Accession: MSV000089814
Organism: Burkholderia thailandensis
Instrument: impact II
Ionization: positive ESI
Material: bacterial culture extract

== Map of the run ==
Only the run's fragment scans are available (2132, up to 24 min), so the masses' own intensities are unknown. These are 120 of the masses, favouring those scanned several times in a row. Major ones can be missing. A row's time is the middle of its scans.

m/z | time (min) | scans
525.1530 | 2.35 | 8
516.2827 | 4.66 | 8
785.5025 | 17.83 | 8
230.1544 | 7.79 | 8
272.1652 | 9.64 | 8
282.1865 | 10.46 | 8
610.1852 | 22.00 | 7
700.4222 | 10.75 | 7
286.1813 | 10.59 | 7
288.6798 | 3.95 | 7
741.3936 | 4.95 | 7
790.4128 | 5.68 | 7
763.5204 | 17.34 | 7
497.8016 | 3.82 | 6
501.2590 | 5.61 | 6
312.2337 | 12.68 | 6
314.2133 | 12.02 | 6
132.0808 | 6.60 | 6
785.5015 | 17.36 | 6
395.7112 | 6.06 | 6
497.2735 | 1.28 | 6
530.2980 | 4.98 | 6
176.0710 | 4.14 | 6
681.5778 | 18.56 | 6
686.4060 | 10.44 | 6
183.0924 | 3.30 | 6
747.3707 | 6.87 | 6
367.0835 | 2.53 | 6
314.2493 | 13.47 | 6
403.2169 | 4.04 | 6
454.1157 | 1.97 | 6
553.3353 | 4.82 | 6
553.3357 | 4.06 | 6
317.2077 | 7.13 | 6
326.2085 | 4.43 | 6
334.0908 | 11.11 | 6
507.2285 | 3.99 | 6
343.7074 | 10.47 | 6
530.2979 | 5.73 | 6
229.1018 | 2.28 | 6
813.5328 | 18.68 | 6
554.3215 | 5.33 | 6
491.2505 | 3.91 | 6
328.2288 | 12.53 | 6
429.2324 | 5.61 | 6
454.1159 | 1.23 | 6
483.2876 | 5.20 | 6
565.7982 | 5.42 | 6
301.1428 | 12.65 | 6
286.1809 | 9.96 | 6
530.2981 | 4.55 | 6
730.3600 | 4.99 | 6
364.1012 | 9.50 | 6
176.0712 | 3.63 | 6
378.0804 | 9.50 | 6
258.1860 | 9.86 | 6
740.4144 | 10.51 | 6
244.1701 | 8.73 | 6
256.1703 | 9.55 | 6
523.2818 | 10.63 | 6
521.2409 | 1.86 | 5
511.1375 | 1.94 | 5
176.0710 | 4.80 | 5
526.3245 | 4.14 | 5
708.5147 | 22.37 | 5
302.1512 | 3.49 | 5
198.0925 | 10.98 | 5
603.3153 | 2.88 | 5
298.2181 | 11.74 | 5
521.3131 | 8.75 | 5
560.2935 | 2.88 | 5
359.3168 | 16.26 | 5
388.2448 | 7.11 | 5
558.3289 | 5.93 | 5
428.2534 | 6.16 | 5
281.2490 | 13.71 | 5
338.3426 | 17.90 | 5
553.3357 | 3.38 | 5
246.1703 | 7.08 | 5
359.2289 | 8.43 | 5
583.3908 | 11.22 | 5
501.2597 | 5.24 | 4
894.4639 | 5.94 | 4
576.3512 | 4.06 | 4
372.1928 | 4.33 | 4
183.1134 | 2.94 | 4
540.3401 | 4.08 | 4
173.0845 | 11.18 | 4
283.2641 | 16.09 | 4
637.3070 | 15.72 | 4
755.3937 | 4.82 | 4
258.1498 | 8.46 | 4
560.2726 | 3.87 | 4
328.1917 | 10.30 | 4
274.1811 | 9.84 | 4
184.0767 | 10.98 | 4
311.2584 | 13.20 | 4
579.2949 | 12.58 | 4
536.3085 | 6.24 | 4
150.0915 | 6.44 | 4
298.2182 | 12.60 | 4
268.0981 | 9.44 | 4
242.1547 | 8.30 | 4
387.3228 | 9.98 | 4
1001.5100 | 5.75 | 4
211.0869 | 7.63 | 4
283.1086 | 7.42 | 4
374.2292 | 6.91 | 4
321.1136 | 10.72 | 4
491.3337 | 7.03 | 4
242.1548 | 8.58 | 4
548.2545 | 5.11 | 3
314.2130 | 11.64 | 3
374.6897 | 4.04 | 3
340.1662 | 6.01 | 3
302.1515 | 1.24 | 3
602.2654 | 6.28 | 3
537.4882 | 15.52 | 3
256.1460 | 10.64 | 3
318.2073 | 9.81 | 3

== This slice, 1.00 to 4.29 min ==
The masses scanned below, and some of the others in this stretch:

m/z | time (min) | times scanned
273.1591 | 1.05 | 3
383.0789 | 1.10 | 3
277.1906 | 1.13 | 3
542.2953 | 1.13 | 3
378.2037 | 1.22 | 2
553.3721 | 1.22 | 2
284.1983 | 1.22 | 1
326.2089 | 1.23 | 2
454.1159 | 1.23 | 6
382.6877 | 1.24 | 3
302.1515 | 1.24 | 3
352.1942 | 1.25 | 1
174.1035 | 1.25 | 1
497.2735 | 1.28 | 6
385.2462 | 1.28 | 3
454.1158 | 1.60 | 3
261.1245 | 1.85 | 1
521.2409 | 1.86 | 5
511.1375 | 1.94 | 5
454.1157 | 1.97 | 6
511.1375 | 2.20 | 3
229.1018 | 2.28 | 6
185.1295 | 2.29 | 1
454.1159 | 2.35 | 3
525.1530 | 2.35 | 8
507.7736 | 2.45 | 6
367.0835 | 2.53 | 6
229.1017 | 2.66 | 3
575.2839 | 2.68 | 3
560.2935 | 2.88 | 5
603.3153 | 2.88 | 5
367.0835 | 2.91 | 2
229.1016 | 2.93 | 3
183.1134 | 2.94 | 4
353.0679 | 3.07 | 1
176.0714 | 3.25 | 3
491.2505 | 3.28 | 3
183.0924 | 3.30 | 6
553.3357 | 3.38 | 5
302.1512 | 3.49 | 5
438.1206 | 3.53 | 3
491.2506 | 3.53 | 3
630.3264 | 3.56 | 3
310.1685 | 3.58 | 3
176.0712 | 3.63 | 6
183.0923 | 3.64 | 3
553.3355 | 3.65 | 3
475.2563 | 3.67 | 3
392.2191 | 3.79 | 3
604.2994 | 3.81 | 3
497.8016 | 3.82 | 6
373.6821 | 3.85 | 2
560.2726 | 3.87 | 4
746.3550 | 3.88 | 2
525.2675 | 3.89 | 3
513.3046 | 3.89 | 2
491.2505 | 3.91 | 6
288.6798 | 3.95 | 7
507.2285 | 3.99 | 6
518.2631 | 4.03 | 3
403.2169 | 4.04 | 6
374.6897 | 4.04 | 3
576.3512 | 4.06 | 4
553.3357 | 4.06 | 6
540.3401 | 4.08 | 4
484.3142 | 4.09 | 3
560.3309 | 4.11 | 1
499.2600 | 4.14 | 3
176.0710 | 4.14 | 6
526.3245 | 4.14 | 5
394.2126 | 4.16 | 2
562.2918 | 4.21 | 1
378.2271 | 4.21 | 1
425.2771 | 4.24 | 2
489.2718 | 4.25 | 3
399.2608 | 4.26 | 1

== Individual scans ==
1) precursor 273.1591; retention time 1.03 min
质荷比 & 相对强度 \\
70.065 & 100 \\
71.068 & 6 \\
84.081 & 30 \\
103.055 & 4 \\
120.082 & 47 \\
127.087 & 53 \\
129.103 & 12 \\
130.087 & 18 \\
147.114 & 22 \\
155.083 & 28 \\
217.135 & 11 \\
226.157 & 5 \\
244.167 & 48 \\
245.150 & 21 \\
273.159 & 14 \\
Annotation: Low-mass fragments fit 130.087 C6H12NO2+, 129.103 C6H13N2O+, 127.087 C6H11N2O+, 120.082 C8H10N+, 84.081 C5H10N+, 70.065 C4H8N+. Possible markers: 120.082 (phenylalanine immonium), 84.081 (lysine or pipecolate immonium), 70.065 (proline immonium).

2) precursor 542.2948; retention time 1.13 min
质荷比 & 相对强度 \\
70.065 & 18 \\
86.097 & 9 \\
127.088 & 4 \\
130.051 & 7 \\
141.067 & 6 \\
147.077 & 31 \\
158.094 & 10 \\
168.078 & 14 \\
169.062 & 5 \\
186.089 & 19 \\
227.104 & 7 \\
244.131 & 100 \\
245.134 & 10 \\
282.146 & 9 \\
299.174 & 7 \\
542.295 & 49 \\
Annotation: C23H40N7O8+; most likely C23H39N7O8 as [M+H]+. No structure assigned. Class: Polypeptides.
Fragment ions: 70.065 C4H8N+; 86.097 C5H12N+; 127.088 C6H11N2O+; 130.051 C5H8NO3+; 141.067 C6H9N2O2+; 147.077 C5H11N2O3+; 168.078 C9H12O3+•; 542.295 C23H40N7O8+ (precursor)
Ranked candidates for C23H39N7O8 [M+H]+: CC(C)CC(NC(=O)CNC(=O)C(N)CCC(N)=O)C(=O)N1CCCC1C(=O)NC(CCC(N)=O)C(=O)O (in silico), p=10%; CCC(C)C(NC(=O)CNC(=O)C(N)CCC(N)=O)C(=O)N1CCCC1C(=O)NC(CCC(N)=O)C(=O)O (in silico), p=3%; other, p=87%

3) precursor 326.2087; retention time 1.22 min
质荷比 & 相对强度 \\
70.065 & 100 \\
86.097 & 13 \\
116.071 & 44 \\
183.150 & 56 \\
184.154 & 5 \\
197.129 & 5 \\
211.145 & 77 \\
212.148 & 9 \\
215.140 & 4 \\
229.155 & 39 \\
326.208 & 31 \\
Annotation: C16H28N3O4+; most likely C16H27N3O4 as [M+H]+. No structure assigned. Class: Carboxylic acids and derivatives.
Fragment ions: 70.065 C4H8N+; 86.097 C5H12N+; 116.071 C5H10NO2+; 183.150 C10H19N2O+; 197.129 C10H17N2O2+; 211.145 C11H19N2O2+; 215.140 C10H19N2O3+; 229.155 C11H21N2O3+ (C5H7NO lost); 326.208 C16H28N3O4+ (precursor)
Ranked candidates for C16H27N3O4 [M+H]+: Pro-Leu-Pro, CC(C)CC(NC(=O)C1CCCN1)C(=O)N1CCCC1C(=O)O, p=21%; Pro-Ile-Pro, CCC(C)C(NC(=O)C1CCCN1)C(=O)N1CCCC1C(=O)O, p=18%; other, p=61%

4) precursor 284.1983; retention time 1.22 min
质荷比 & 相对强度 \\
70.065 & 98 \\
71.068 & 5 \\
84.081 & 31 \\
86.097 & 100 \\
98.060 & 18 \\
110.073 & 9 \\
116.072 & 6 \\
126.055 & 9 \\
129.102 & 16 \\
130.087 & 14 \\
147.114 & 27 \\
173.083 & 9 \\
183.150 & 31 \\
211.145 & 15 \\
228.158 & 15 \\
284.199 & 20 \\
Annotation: C14H26N3O3+; most likely C14H25N3O3 as [M+H]+. No structure assigned. Class: Carboxylic acids and derivatives.
Fragment ions: 70.065 C4H8N+; 84.081 C5H10N+; 86.097 C5H12N+; 98.060 C5H8NO+; 116.072 C5H10NO2+; 126.055 C6H8NO2+; 129.102 C6H13N2O+; 130.087 C6H12NO2+; 147.114 C6H15N2O2+; 183.150 C10H19N2O+; 211.145 C11H19N2O2+ (C3H7NO lost); 284.199 C14H26N3O3+ (precursor)

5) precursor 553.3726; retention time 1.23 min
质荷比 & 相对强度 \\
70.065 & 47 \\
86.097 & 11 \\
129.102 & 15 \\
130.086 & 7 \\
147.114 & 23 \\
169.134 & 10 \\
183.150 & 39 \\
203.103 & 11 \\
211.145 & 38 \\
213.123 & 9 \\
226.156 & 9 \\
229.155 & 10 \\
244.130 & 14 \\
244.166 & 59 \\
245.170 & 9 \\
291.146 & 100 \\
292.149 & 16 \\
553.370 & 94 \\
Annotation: C27H49N6O6+; most likely C27H48N6O6 as [M+H]+. No structure assigned. Class: Polypeptides.
Fragment ions: 70.065 C4H8N+; 86.097 C5H12N+; 129.102 C6H13N2O+; 130.086 C6H12NO2+; 147.114 C6H15N2O2+; 169.134 C9H17N2O+; 183.150 C10H19N2O+; 211.145 C11H19N2O2+; 213.123 C10H17N2O3+; 229.155 C11H21N2O3+; 244.130 C10H18N3O4+; 244.166 C11H22N3O3+; 553.370 C27H49N6O6+ (precursor)

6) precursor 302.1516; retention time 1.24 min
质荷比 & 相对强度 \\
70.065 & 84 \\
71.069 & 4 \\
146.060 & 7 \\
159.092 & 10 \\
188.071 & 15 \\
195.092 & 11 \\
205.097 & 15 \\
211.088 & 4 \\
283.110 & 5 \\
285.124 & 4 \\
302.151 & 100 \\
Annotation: Composition C16H20N3O3+; not identified further. Class: Carboxylic acids and derivatives.
Fragment ions: 70.065 C4H8N+; 146.060 C9H8NO+; 159.092 C10H11N2+; 188.071 C11H10NO2+; 195.092 C13H11N2+; 205.097 C11H13N2O2+ (C5H7NO lost); 285.124 C16H17N2O3+ (NH3 lost); 302.151 C16H20N3O3+ (precursor)

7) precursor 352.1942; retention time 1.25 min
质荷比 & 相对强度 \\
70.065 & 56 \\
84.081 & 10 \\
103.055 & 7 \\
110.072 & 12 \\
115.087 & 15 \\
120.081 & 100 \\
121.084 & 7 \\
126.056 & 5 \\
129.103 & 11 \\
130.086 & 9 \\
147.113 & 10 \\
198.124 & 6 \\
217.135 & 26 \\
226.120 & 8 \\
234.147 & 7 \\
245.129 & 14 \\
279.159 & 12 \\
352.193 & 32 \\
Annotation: Low-mass fragments fit 129.103 C6H13N2O+, 120.081 C8H10N+, 115.087 C5H11N2O+, 103.055 C8H7+, 84.081 C5H10N+, 70.065 C4H8N+. Possible markers: 120.081 (phenylalanine immonium), 70.065 (proline immonium).

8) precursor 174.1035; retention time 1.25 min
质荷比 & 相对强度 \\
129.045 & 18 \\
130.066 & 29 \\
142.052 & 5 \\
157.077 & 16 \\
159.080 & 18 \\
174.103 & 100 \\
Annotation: C10H12N3+; most likely C10H11N3 as [M+H]+. No structure assigned.
Fragment ions: 129.045 C8H5N2+ (C2H7N lost); 130.066 C9H8N+ (CH4N2 lost); 142.052 C9H6N2+•; 159.080 C9H9N3+•; 174.103 C10H12N3+ (precursor)
Ranked candidates for C10H11N3 [M+H]+: 1-methyl-3-phenyl-1H-pyrazol-5-amine, Cn1nc(-c2ccccc2)cc1N, p=7%; 8-methylisoquinoline-1,4-diamine, Cc1cccc2c(N)cnc(N)c12, p=4%; 7-methylquinoline-3,4-diamine, Cc1ccc2c(N)c(N)cnc2c1, p=4%; other, p=85%

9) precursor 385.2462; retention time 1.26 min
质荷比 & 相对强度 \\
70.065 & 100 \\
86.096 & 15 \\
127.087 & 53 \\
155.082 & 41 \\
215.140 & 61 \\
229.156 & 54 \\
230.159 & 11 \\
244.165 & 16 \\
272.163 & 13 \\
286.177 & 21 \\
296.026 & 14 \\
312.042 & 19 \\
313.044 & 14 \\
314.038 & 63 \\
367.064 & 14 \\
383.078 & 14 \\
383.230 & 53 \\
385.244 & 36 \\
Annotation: Tentative composition C18H33N4O5+.
Fragment ions: 70.065 C4H8N+; 86.096 C5H12N+; 127.087 C6H11N2O+; 155.082 C7H11N2O2+; 215.140 C10H19N2O3+; 244.165 C11H22N3O3+; 286.177 C13H24N3O4+ (C5H9NO lost); 385.244 C18H33N4O5+ (precursor)

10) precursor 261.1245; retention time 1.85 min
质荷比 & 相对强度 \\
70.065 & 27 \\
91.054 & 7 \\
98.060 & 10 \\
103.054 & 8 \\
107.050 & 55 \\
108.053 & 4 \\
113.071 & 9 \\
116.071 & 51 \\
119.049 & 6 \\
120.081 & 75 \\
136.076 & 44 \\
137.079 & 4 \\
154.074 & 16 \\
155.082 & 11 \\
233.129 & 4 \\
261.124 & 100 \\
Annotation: Composition C14H17N2O3+; not identified further. Class: Carboxylic acids and derivatives.
Fragment ions: 70.065 C4H8N+; 91.054 C7H7+; 98.060 C5H8NO+; 103.054 C8H7+; 107.050 C7H7O+; 113.071 C5H9N2O+; 116.071 C5H10NO2+; 119.049 C8H7O+; 120.081 C8H10N+; 136.076 C8H10NO+; 154.074 C7H10N2O2+•; 155.082 C7H11N2O2+; 233.129 C13H17N2O2+ (CO lost); 261.124 C14H17N2O3+ (precursor)

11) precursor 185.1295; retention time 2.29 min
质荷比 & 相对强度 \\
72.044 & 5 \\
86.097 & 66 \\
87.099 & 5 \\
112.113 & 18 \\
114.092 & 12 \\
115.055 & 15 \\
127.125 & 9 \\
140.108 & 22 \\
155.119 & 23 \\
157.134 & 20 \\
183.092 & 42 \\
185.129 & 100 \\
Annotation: C9H17N2O2+; most likely C9H16N2O2 as [M+H]+. No structure assigned. Class: Carboxylic acids and derivatives.
Fragment ions: 72.044 C3H6NO+; 86.097 C5H12N+ (C4H5NO2 lost); 112.113 C7H14N+ (C2H3NO2 lost); 114.092 C6H12NO+ (C3H5NO lost); 140.108 C8H14NO+ (CH3NO lost); 157.134 C8H17N2O+ (CO lost); 185.129 C9H17N2O2+ (precursor)
Ranked candidates for C9H16N2O2 [M+H]+: 3-methyl-6-(2-methylpropyl)piperazine-2,5-dione, CC(C)CC1NC(=O)C(C)NC1=O, p=26%; 3-[(2S)-Butan-2-yl]-6-methylpiperazine-2,5-dione, CCC(C)C1NC(=O)C(C)NC1=O, p=9%; other, p=65%

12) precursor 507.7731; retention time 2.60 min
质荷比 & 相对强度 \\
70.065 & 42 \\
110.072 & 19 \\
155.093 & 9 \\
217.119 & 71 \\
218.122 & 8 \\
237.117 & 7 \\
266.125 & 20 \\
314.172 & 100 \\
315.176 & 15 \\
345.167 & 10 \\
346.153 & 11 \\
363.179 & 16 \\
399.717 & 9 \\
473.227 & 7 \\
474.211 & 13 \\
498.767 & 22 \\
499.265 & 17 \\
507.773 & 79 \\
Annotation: Low-mass fragments fit 70.065 C4H8N+. Possible markers: 70.065 (proline immonium).

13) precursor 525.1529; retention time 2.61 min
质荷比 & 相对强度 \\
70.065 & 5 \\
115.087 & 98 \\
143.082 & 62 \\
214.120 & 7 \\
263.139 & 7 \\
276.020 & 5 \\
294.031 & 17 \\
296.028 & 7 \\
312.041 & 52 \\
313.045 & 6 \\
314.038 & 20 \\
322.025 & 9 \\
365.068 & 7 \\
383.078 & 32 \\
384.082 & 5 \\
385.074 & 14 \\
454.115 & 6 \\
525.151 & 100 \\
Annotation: C20H31Cl2N4O8+; most likely C20H30Cl2N4O8 as [M+H]+. No structure assigned. Class: Carboxylic acids and derivatives.
Fragment ions: 70.065 C4H8N+; 115.087 C5H11N2O+; 143.082 C6H11N2O2+; 263.139 C14H19N2O3+; 294.031 C11H14Cl2NO4+; 296.028 C8H11ClN3O7+; 312.041 C11H16Cl2NO5+; 314.038 C8H13ClN3O8+; 322.025 C12H14Cl2NO5+; 365.068 C14H19Cl2N2O5+; 383.078 C14H21Cl2N2O6+; 454.115 C17H26Cl2N3O7+ (C3H5NO lost); 525.151 C20H31Cl2N4O8+ (precursor)
Ranked candidates for C20H30Cl2N4O8 [M+H]+: CC(N)C(=O)NC(C)C(=O)NC(C)C(=O)NC1C2C(=C(O)CC(O)C2O)C(=O)OC1(C)C(Cl)Cl, p=48%; other, p=52%

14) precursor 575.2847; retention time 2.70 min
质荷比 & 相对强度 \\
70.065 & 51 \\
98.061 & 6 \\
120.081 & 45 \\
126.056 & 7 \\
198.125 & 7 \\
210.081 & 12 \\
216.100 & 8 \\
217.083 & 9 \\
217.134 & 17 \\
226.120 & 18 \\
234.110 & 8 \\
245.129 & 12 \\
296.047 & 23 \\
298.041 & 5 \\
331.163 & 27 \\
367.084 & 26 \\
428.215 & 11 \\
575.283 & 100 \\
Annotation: [M+H]+ of C27H38N6O8; probably NC(=O)CCC(NC(=O)C1CCCN1C(=O)C1CCCN1C(=O)C(N)Cc1ccccc1)C(=O)NC(CO)C(=O)O or a near isomer. Class: Polypeptides.
Fragment ions: 70.065 C4H8N+; 98.061 C5H8NO+; 120.081 C8H10N+; 126.056 C6H8NO2+; 217.134 C13H17N2O+; 226.120 C10H16N3O3+; 245.129 C14H17N2O2+; 428.215 C18H30N5O7+; 575.283 C27H39N6O8+ (precursor)

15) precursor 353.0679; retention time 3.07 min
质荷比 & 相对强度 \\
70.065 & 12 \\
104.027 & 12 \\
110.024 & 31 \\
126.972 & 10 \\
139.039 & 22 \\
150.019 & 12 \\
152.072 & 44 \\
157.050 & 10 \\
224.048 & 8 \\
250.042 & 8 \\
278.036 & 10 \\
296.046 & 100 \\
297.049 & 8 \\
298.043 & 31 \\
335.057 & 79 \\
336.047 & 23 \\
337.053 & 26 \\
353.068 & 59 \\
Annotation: Tentative composition C13H19Cl2N2O5+.
Fragment ions: 70.065 C4H8N+; 104.027 C4H7ClN+; 110.024 C5H4NO2+; 139.039 C7H7O3+; 150.019 C7H4NO3+; 157.050 C7H9O4+; 224.048 C11H11ClNO2+; 278.036 C11H14Cl2NO3+ (C2H5NO2 lost); 296.046 C11H16Cl2NO4+ (C2H3NO lost); 335.057 C13H17Cl2N2O4+ (H2O lost); 353.068 C13H19Cl2N2O5+ (precursor)
Ranked candidates for C13H18Cl2N2O5 [M+H]+: CC1(C(Cl)Cl)OC(=O)C2=C(O)CC(O)CC2C1NC(=O)CN (in silico), p=22%; other, p=78%

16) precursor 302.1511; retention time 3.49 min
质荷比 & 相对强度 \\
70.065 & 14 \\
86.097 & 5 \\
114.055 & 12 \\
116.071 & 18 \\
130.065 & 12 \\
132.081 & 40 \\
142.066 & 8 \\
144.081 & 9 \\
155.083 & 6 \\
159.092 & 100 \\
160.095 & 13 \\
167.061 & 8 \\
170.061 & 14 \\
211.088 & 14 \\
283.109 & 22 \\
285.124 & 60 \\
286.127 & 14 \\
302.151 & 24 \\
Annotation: Composition C16H20N3O3+; not identified further. Class: Carboxylic acids and derivatives.
Fragment ions: 70.065 C4H8N+; 86.097 C5H12N+; 114.055 C5H8NO2+; 116.071 C5H10NO2+; 130.065 C9H8N+; 132.081 C9H10N+; 142.066 C10H8N+; 144.081 C10H10N+; 159.092 C10H11N2+; 167.061 C11H7N2+; 170.061 C11H8NO+; 211.088 C13H11N2O+ (C3H9NO2 lost); 285.124 C16H17N2O3+ (NH3 lost); 302.151 C16H20N3O3+ (precursor)

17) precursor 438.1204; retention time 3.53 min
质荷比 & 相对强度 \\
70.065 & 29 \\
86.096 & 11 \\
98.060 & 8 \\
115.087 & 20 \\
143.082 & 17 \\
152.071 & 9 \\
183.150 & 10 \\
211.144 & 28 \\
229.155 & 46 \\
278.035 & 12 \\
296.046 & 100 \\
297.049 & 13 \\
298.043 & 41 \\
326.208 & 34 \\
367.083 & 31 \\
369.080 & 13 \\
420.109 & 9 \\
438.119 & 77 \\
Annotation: C17H26Cl2N3O6+; most likely C17H25Cl2N3O6 as [M+H]+. No structure assigned. Class: Carboxylic acids and derivatives.
Fragment ions: 70.065 C4H8N+; 86.096 C5H12N+; 98.060 C5H8NO+; 115.087 C5H11N2O+; 143.082 C6H11N2O2+; 152.071 C8H10NO2+; 183.150 C10H19N2O+; 211.144 C11H19N2O2+; 229.155 C11H21N2O3+; 278.035 C11H14Cl2NO3+; 296.046 C11H16Cl2NO4+; 367.083 C14H21Cl2N2O5+ (C3H5NO lost); 420.109 C17H24Cl2N3O5+ (H2O lost); 438.119 C17H26Cl2N3O6+ (precursor)
Ranked candidates for C17H25Cl2N3O6 [M+H]+: Bactobolin D, CC(N)C(=O)NC(C)C(=O)NC1C2CC(O)CC(O)=C2C(=O)OC1(C)C(Cl)Cl, p=48%; other, p=52%

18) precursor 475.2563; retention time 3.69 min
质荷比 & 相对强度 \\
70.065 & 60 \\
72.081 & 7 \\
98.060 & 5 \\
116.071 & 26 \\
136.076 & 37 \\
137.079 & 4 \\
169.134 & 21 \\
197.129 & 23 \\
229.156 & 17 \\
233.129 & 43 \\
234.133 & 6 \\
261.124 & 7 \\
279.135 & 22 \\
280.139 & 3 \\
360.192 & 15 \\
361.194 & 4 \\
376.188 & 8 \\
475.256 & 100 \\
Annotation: C24H35N4O6+; most likely C24H34N4O6 as [M+H]+. No structure assigned. Class: Polypeptides.
Fragment ions: 70.065 C4H8N+; 72.081 C4H10N+; 98.060 C5H8NO+; 116.071 C5H10NO2+; 136.076 C8H10NO+; 169.134 C9H17N2O+; 197.129 C10H17N2O2+; 229.156 C11H21N2O3+; 233.129 C13H17N2O2+; 261.124 C14H17N2O3+; 279.135 C14H19N2O4+; 360.192 C19H26N3O4+; 475.256 C24H35N4O6+ (precursor)
Ranked candidates for C24H34N4O6 [M+H]+: CC(C)C(N)C(=O)N1CCCC1C(=O)NC(Cc1ccc(O)cc1)C(=O)N1CCCC1C(=O)O (in silico), p=19%; other, p=81%

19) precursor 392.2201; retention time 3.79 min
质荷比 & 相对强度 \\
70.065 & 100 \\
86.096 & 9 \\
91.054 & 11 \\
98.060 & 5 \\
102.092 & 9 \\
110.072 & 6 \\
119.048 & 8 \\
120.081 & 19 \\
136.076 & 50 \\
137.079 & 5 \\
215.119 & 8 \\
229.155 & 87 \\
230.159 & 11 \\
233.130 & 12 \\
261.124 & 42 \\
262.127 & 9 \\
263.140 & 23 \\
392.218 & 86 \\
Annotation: C20H30N3O5+; most likely C20H29N3O5 as [M+H]+. No structure assigned.
Fragment ions: 70.065 C4H8N+; 86.096 C5H12N+; 91.054 C7H7+; 98.060 C5H8NO+; 102.092 C5H12NO+; 110.072 C5H8N3+; 119.048 C8H7O+; 120.081 C8H10N+; 136.076 C8H10NO+; 215.119 C13H15N2O+; 229.155 C11H21N2O3+; 233.130 C13H17N2O2+; 261.124 C14H17N2O3+; 263.140 C14H19N2O3+; 392.218 C20H30N3O5+ (precursor)

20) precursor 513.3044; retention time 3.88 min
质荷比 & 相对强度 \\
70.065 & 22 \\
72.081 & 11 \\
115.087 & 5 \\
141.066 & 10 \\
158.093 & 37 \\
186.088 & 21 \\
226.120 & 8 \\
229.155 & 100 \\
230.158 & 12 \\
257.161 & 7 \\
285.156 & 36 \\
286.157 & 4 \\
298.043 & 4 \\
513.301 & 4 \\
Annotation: C23H41N6O7+; most likely C23H40N6O7 as [M+H]+. No structure assigned.
Fragment ions: 70.065 C4H8N+; 72.081 C4H10N+; 115.087 C5H11N2O+; 141.066 C6H9N2O2+; 158.093 C6H12N3O2+; 186.088 C7H12N3O3+; 226.120 C10H16N3O3+; 229.155 C11H21N2O3+; 257.161 C11H21N4O3+; 285.156 C12H21N4O4+; 513.301 C23H41N6O7+ (precursor)
Ranked candidates for C23H40N6O7 [M+H]+: CCC(C)C(NC(=O)C1CCCN1C(=O)C(NC(=O)C(C)NC(=O)C(N)CC(N)=O)C(C)C)C(=O)O (in silico), p=10%; CC(C)CC(NC(=O)C1CCCN1C(=O)C(NC(=O)C(C)NC(=O)C(N)CC(N)=O)C(C)C)C(=O)O (in silico), p=4%; other, p=86%

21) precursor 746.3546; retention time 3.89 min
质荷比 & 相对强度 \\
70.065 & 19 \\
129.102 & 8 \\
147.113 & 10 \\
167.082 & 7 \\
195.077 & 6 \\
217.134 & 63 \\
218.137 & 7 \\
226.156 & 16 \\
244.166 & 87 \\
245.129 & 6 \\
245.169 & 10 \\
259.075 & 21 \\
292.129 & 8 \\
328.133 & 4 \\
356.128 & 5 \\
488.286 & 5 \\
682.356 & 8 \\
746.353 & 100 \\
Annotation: C35H52N7O9S+; most likely C35H51N7O9S as [M+H]+. No structure assigned. Class: Polypeptides.
Fragment ions: 70.065 C4H8N+; 129.102 C6H13N2O+; 147.113 C6H15N2O2+; 167.082 C8H11N2O2+; 195.077 C9H11N2O3+; 217.134 C13H17N2O+; 226.156 C11H20N3O2+; 244.166 C11H22N3O3+; 245.129 C14H17N2O2+; 746.353 C35H52N7O9S+ (precursor)
Ranked candidates for C35H51N7O9S [M+H]+: CS(=O)CCC(NC(=O)C1CCC(=O)N1)C(=O)N1CCCC1C(=O)NC(Cc1ccccc1)C(=O)N1CCCC1C(=O)NC(CCCCN)C(=O)O (in silico), p=20%; other, p=80%

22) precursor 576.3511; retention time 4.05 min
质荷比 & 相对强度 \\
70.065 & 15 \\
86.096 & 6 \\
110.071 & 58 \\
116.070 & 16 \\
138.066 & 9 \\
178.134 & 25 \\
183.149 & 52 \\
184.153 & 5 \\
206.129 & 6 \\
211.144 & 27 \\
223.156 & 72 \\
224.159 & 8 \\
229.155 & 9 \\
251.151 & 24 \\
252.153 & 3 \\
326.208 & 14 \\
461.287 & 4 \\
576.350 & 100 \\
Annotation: C28H46N7O6+; most likely C28H45N7O6 as [M+H]+. No structure assigned. Class: Polypeptides.
Fragment ions: 70.065 C4H8N+; 86.096 C5H12N+; 110.071 C5H8N3+; 116.070 C5H10NO2+; 138.066 C6H8N3O+; 178.134 C10H16N3+; 183.149 C10H19N2O+; 206.129 C11H16N3O+; 211.144 C11H19N2O2+; 223.156 C11H19N4O+; 229.155 C11H21N2O3+; 251.151 C12H19N4O2+; 576.350 C28H46N7O6+ (precursor)

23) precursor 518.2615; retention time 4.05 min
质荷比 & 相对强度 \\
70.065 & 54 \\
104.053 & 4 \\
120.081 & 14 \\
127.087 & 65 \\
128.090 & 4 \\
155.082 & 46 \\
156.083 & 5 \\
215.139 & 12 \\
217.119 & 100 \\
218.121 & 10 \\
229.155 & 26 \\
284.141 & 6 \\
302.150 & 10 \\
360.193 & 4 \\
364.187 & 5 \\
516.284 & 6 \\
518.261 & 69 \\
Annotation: C25H36N5O7+; most likely C25H35N5O7 as [M+H]+. No structure assigned. Class: Polypeptides.
Fragment ions: 70.065 C4H8N+; 120.081 C8H10N+; 127.087 C6H11N2O+; 155.082 C7H11N2O2+; 215.139 C10H19N2O3+; 217.119 C9H17N2O4+; 229.155 C11H21N2O3+; 302.150 C16H20N3O3+; 364.187 C18H26N3O5+; 518.261 C25H36N5O7+ (precursor)
Ranked candidates for C25H35N5O7 [M+H]+: CC(O)C(NC(=O)C1CCCN1C(=O)C(Cc1ccccc1)NC(=O)C1CCCN1C(=O)CN)C(=O)O (in silico), p=19%; CC(O)C(NC(=O)C(Cc1ccccc1)NC(=O)C1CCCN1C(=O)CN)C(=O)N1CCCC1C(=O)O (in silico), p=3%; other, p=78%

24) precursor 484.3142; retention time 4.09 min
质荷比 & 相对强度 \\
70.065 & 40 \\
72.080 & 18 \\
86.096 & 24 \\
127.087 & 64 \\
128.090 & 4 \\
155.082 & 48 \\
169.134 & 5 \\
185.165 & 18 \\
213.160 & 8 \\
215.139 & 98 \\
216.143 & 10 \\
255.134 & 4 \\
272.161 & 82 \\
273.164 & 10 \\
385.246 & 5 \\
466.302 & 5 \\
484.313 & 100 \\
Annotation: C23H42N5O6+; most likely C23H41N5O6 as [M+H]+. No structure assigned. Class: Polypeptides.
Fragment ions: 70.065 C4H8N+; 72.080 C4H10N+; 86.096 C5H12N+; 127.087 C6H11N2O+; 155.082 C7H11N2O2+; 169.134 C9H17N2O+; 185.165 C10H21N2O+; 213.160 C11H21N2O2+; 215.139 C10H19N2O3+; 255.134 C12H19N2O4+; 272.161 C12H22N3O4+; 385.246 C18H33N4O5+ (C5H9NO lost); 466.302 C23H40N5O5+ (H2O lost); 484.313 C23H42N5O6+ (precursor)
Ranked candidates for C23H41N5O6 [M+H]+: CC(C)CC(NC(=O)C(N)C(C)C)C(=O)NCC(=O)N1CCCC1C(=O)NC(C(=O)O)C(C)C, p=47%; CCC(C)C(NC(=O)C(N)C(C)C)C(=O)NCC(=O)N1CCCC1C(=O)NC(C(=O)O)C(C)C (in silico), p=4%; CCC(C)C(N)C(=O)NC(C(=O)NCC(=O)N1CCCC1C(=O)NC(C(=O)O)C(C)C)C(C)C (in silico), p=4%; other, p=45%

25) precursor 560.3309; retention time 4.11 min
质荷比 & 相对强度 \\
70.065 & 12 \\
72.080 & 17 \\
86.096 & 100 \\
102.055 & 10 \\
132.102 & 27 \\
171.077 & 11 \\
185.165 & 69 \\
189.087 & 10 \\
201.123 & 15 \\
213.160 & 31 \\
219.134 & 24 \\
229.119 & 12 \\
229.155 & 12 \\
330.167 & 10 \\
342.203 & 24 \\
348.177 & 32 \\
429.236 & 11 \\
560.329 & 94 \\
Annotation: C25H46N5O9+; most likely C25H45N5O9 as [M+H]+. No structure assigned.
Fragment ions: 70.065 C4H8N+; 72.080 C4H10N+; 86.096 C5H12N+; 102.055 C4H8NO2+; 132.102 C6H14NO2+; 171.077 C7H11N2O3+; 185.165 C10H21N2O+; 189.087 C7H13N2O4+; 201.123 C9H17N2O3+; 213.160 C11H21N2O2+; 219.134 C9H19N2O4+; 229.119 C10H17N2O4+; 229.155 C11H21N2O3+; 330.167 C14H24N3O6+; 342.203 C16H28N3O5+; 348.177 C14H26N3O7+; 429.236 C19H33N4O7+; 560.329 C25H46N5O9+ (precursor)

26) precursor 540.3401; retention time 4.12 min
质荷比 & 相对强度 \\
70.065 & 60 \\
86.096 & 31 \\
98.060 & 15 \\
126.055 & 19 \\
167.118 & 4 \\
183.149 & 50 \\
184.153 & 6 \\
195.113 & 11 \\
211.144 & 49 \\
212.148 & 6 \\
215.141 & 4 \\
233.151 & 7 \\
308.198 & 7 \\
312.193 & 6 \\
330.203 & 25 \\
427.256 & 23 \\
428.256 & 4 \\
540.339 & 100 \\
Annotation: C26H46N5O7+; most likely C26H45N5O7 as [M+H]+. No structure assigned. Class: Polypeptides.
Fragment ions: 70.065 C4H8N+; 86.096 C5H12N+; 98.060 C5H8NO+; 126.055 C6H8NO2+; 167.118 C9H15N2O+; 183.149 C10H19N2O+; 195.113 C10H15N2O2+; 211.144 C11H19N2O2+; 233.151 C13H19N3O+•; 308.198 C16H26N3O3+; 330.203 C15H28N3O5+; 427.256 C20H35N4O6+; 540.339 C26H46N5O7+ (precursor)
Ranked candidates for C26H45N5O7 [M+H]+: CCC(C)C(N)C(=O)N1CCCC1C(=O)N1CCCC1C(=O)NC(CC(C)C)C(=O)NC(C(=O)O)C(C)O, p=46%; CCC(C)C(N)C(=O)N1CCCC1C(=O)N1CCCC1C(=O)NC(C(=O)NC(C(=O)O)C(C)O)C(C)CC (in silico), p=4%; CC(C)CC(N)C(=O)N1CCCC1C(=O)N1CCCC1C(=O)NC(CC(C)C)C(=O)NC(C(=O)O)C(C)O (in silico), p=3%; other, p=47%

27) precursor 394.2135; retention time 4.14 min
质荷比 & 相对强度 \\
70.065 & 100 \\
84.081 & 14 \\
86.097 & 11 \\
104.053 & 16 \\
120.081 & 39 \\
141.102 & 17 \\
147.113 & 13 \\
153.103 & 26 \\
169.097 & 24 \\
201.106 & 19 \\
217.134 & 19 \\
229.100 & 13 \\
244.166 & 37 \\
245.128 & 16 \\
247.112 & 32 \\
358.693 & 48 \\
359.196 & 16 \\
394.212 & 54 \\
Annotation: Low-mass fragments fit 153.103 C8H13N2O+, 141.102 C7H13N2O+, 120.081 C8H10N+, 86.097 C5H12N+, 84.081 C5H10N+, 70.065 C4H8N+. Possible markers: 120.081 (phenylalanine immonium), 70.065 (proline immonium).

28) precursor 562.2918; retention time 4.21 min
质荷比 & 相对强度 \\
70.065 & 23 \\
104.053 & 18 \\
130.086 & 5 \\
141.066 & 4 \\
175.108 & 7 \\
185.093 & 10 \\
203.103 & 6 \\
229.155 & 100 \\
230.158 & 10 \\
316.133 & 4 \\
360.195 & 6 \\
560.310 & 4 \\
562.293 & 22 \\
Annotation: C24H44N5O8S+; most likely C24H43N5O8S as [M+H]+. No structure assigned.
Fragment ions: 70.065 C4H8N+; 104.053 C4H10NS+; 130.086 C6H12NO2+; 141.066 C6H9N2O2+; 175.108 C7H15N2O3+; 185.093 C8H13N2O3+; 203.103 C8H15N2O4+; 229.155 C11H21N2O3+; 316.133 C13H22N3O4S+; 360.195 C16H30N3O4S+; 562.293 C24H44N5O8S+ (precursor)
Ranked candidates for C24H43N5O8S [M+H]+: CSCCC(NC(=O)C(NC(=O)C(N)C(C)O)C(C)O)C(=O)N1CCCC1C(=O)NC(CC(C)C)C(=O)O (in silico), p=7%; CCC(C)C(NC(=O)C1CCCN1C(=O)C(CCSC)NC(=O)C(NC(=O)C(N)C(C)O)C(C)O)C(=O)O (in silico), p=5%; other, p=88%

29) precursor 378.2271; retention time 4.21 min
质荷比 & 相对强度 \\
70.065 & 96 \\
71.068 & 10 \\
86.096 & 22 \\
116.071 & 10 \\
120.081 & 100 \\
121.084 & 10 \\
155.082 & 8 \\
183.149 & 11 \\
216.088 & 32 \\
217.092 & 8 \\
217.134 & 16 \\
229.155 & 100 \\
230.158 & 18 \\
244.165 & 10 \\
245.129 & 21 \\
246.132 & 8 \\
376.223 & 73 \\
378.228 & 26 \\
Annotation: Low-mass fragments fit 120.081 C8H10N+, 116.071 C5H10NO2+, 86.096 C5H12N+, 70.065 C4H8N+. Possible markers: 120.081 (phenylalanine immonium), 86.096 (leucine or isoleucine immonium), 70.065 (proline immonium).

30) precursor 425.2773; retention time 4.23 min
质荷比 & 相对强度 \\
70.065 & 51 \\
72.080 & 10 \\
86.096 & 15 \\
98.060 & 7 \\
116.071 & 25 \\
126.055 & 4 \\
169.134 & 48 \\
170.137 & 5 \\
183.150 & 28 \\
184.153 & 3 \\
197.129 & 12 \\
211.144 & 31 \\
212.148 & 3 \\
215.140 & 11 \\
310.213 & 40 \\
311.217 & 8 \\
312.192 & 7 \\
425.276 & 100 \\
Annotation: C21H37N4O5+; most likely C21H36N4O5 as [M+H]+. No structure assigned.
Fragment ions: 70.065 C4H8N+; 72.080 C4H10N+; 86.096 C5H12N+; 98.060 C5H8NO+; 116.071 C5H10NO2+; 126.055 C6H8NO2+; 169.134 C9H17N2O+; 183.150 C10H19N2O+; 197.129 C10H17N2O2+; 211.144 C11H19N2O2+; 215.140 C10H19N2O3+; 310.213 C16H28N3O3+; 312.192 C15H26N3O4+; 425.276 C21H37N4O5+ (precursor)
Ranked candidates for C21H36N4O5 [M+H]+: CC(C)CC(N)C(=O)N1CCCC1C(=O)NC(C(=O)N1CCCC1C(=O)O)C(C)C (in silico), p=11%; CCC(C)C(N)C(=O)N1CCCC1C(=O)NC(C(=O)N1CCCC1C(=O)O)C(C)C (in silico), p=3%; other, p=86%

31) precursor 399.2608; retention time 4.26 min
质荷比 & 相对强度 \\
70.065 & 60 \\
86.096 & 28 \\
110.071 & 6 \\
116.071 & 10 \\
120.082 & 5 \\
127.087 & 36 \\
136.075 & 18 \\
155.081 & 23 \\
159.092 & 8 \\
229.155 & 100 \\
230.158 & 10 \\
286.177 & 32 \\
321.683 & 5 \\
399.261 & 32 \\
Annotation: C19H35N4O5+; most likely C19H34N4O5 as [M+H]+. No structure assigned. Class: Polypeptides.
Fragment ions: 70.065 C4H8N+; 86.096 C5H12N+; 110.071 C5H8N3+; 116.071 C5H10NO2+; 127.087 C6H11N2O+; 136.075 C8H10NO+; 155.081 C7H11N2O2+; 159.092 C10H11N2+; 229.155 C11H21N2O3+; 286.177 C13H24N3O4+; 399.261 C19H35N4O5+ (precursor)
Ranked candidates for C19H34N4O5 [M+H]+: CC(C)CC(N)C(=O)NCC(=O)N1CCCC1C(=O)NC(CC(C)C)C(=O)O (in silico), p=4%; CCC(C)C(NC(=O)C1CCCN1C(=O)CNC(=O)C(N)CC(C)C)C(=O)O (in silico), p=3%; CCC(C)C(N)C(=O)NCC(=O)N1CCCC1C(=O)NC(CC(C)C)C(=O)O (in silico), p=3%; other, p=90%

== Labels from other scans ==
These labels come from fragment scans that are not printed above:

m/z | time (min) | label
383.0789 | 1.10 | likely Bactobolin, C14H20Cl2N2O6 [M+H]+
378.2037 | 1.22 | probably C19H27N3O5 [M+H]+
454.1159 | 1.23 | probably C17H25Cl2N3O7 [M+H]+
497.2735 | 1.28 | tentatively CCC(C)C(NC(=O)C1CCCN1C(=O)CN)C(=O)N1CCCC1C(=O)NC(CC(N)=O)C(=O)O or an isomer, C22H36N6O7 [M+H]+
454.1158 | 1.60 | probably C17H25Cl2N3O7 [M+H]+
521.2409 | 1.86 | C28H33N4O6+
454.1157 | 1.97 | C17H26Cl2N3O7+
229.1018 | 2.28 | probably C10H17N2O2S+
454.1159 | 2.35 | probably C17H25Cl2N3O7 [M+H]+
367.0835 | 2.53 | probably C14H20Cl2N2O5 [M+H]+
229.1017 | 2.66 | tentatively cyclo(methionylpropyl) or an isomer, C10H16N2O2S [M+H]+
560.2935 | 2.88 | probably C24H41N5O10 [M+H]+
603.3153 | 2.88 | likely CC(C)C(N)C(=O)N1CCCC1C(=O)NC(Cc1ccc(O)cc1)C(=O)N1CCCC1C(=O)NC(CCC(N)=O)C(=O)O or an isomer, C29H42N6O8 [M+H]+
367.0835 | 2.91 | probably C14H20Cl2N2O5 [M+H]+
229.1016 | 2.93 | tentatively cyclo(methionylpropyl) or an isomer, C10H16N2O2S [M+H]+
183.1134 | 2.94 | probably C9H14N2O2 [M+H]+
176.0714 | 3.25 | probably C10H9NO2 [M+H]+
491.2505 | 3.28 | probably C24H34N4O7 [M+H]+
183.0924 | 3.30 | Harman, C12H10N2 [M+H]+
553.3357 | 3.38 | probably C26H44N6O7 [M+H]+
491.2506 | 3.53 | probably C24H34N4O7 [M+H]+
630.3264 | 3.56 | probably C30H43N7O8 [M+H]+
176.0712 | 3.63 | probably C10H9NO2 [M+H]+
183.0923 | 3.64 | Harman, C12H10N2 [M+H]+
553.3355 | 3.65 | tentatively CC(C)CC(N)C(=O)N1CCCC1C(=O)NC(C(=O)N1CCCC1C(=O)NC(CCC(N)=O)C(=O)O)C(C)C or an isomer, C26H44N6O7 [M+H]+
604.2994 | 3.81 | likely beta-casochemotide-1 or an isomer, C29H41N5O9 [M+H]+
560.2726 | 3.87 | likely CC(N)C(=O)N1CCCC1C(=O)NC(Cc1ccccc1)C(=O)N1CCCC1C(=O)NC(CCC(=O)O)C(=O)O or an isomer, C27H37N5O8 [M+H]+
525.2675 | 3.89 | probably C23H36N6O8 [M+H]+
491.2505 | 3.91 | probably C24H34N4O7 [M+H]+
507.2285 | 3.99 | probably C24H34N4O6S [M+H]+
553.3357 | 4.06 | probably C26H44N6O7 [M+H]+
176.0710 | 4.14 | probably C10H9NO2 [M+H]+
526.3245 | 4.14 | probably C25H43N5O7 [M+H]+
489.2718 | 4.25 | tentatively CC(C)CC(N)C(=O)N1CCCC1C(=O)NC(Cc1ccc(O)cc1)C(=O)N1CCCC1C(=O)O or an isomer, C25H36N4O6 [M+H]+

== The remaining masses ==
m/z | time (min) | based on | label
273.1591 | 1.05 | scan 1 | unknown
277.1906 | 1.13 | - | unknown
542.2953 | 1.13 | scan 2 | probably C23H39N7O8 [M+H]+
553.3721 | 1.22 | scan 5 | probably C27H48N6O6 [M+H]+
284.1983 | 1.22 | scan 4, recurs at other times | probably C14H25N3O3 [M+H]+ (perhaps background, or a peak's tail)
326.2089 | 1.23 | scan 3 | probably C16H27N3O4 [M+H]+
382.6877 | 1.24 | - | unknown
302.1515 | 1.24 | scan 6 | C16H20N3O3+
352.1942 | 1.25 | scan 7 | unknown
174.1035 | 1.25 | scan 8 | probably C10H11N3 [M+H]+
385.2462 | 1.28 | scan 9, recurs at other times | tentatively C18H33N4O5+ (perhaps background, or a peak's tail)
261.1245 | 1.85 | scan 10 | C14H17N2O3+
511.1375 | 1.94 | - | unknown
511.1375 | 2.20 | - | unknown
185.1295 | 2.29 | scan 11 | probably C9H16N2O2 [M+H]+
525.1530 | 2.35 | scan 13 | probably C20H30Cl2N4O8 [M+H]+
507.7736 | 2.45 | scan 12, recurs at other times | unknown (perhaps background, or a peak's tail)
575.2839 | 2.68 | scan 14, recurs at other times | likely NC(=O)CCC(NC(=O)C1CCCN1C(=O)C1CCCN1C(=O)C(N)Cc1ccccc1)C(=O)NC(CO)C(=O)O or an isomer, C27H38N6O8 [M+H]+ (perhaps background, or a peak's tail)
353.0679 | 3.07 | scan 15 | tentatively C13H19Cl2N2O5+
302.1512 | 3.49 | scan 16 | C16H20N3O3+
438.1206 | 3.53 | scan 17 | probably C17H25Cl2N3O6 [M+H]+
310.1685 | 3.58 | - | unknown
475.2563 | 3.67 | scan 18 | probably C24H34N4O6 [M+H]+
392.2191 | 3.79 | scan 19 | probably C20H29N3O5 [M+H]+
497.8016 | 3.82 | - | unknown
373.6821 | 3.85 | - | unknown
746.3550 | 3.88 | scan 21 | probably C35H51N7O9S [M+H]+
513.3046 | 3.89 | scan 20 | probably C23H40N6O7 [M+H]+
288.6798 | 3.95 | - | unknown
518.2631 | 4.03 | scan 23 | probably C25H35N5O7 [M+H]+
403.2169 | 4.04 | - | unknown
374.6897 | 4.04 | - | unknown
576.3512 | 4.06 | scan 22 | probably C28H45N7O6 [M+H]+
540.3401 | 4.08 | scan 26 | probably C26H45N5O7 [M+H]+
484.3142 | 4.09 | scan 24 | probably C23H41N5O6 [M+H]+
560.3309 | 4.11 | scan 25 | probably C25H45N5O9 [M+H]+
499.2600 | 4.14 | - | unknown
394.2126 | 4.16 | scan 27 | unknown
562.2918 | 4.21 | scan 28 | probably C24H43N5O8S [M+H]+
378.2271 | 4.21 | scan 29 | unknown
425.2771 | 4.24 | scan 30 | probably C21H36N4O5 [M+H]+
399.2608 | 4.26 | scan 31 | probably C19H34N4O5 [M+H]+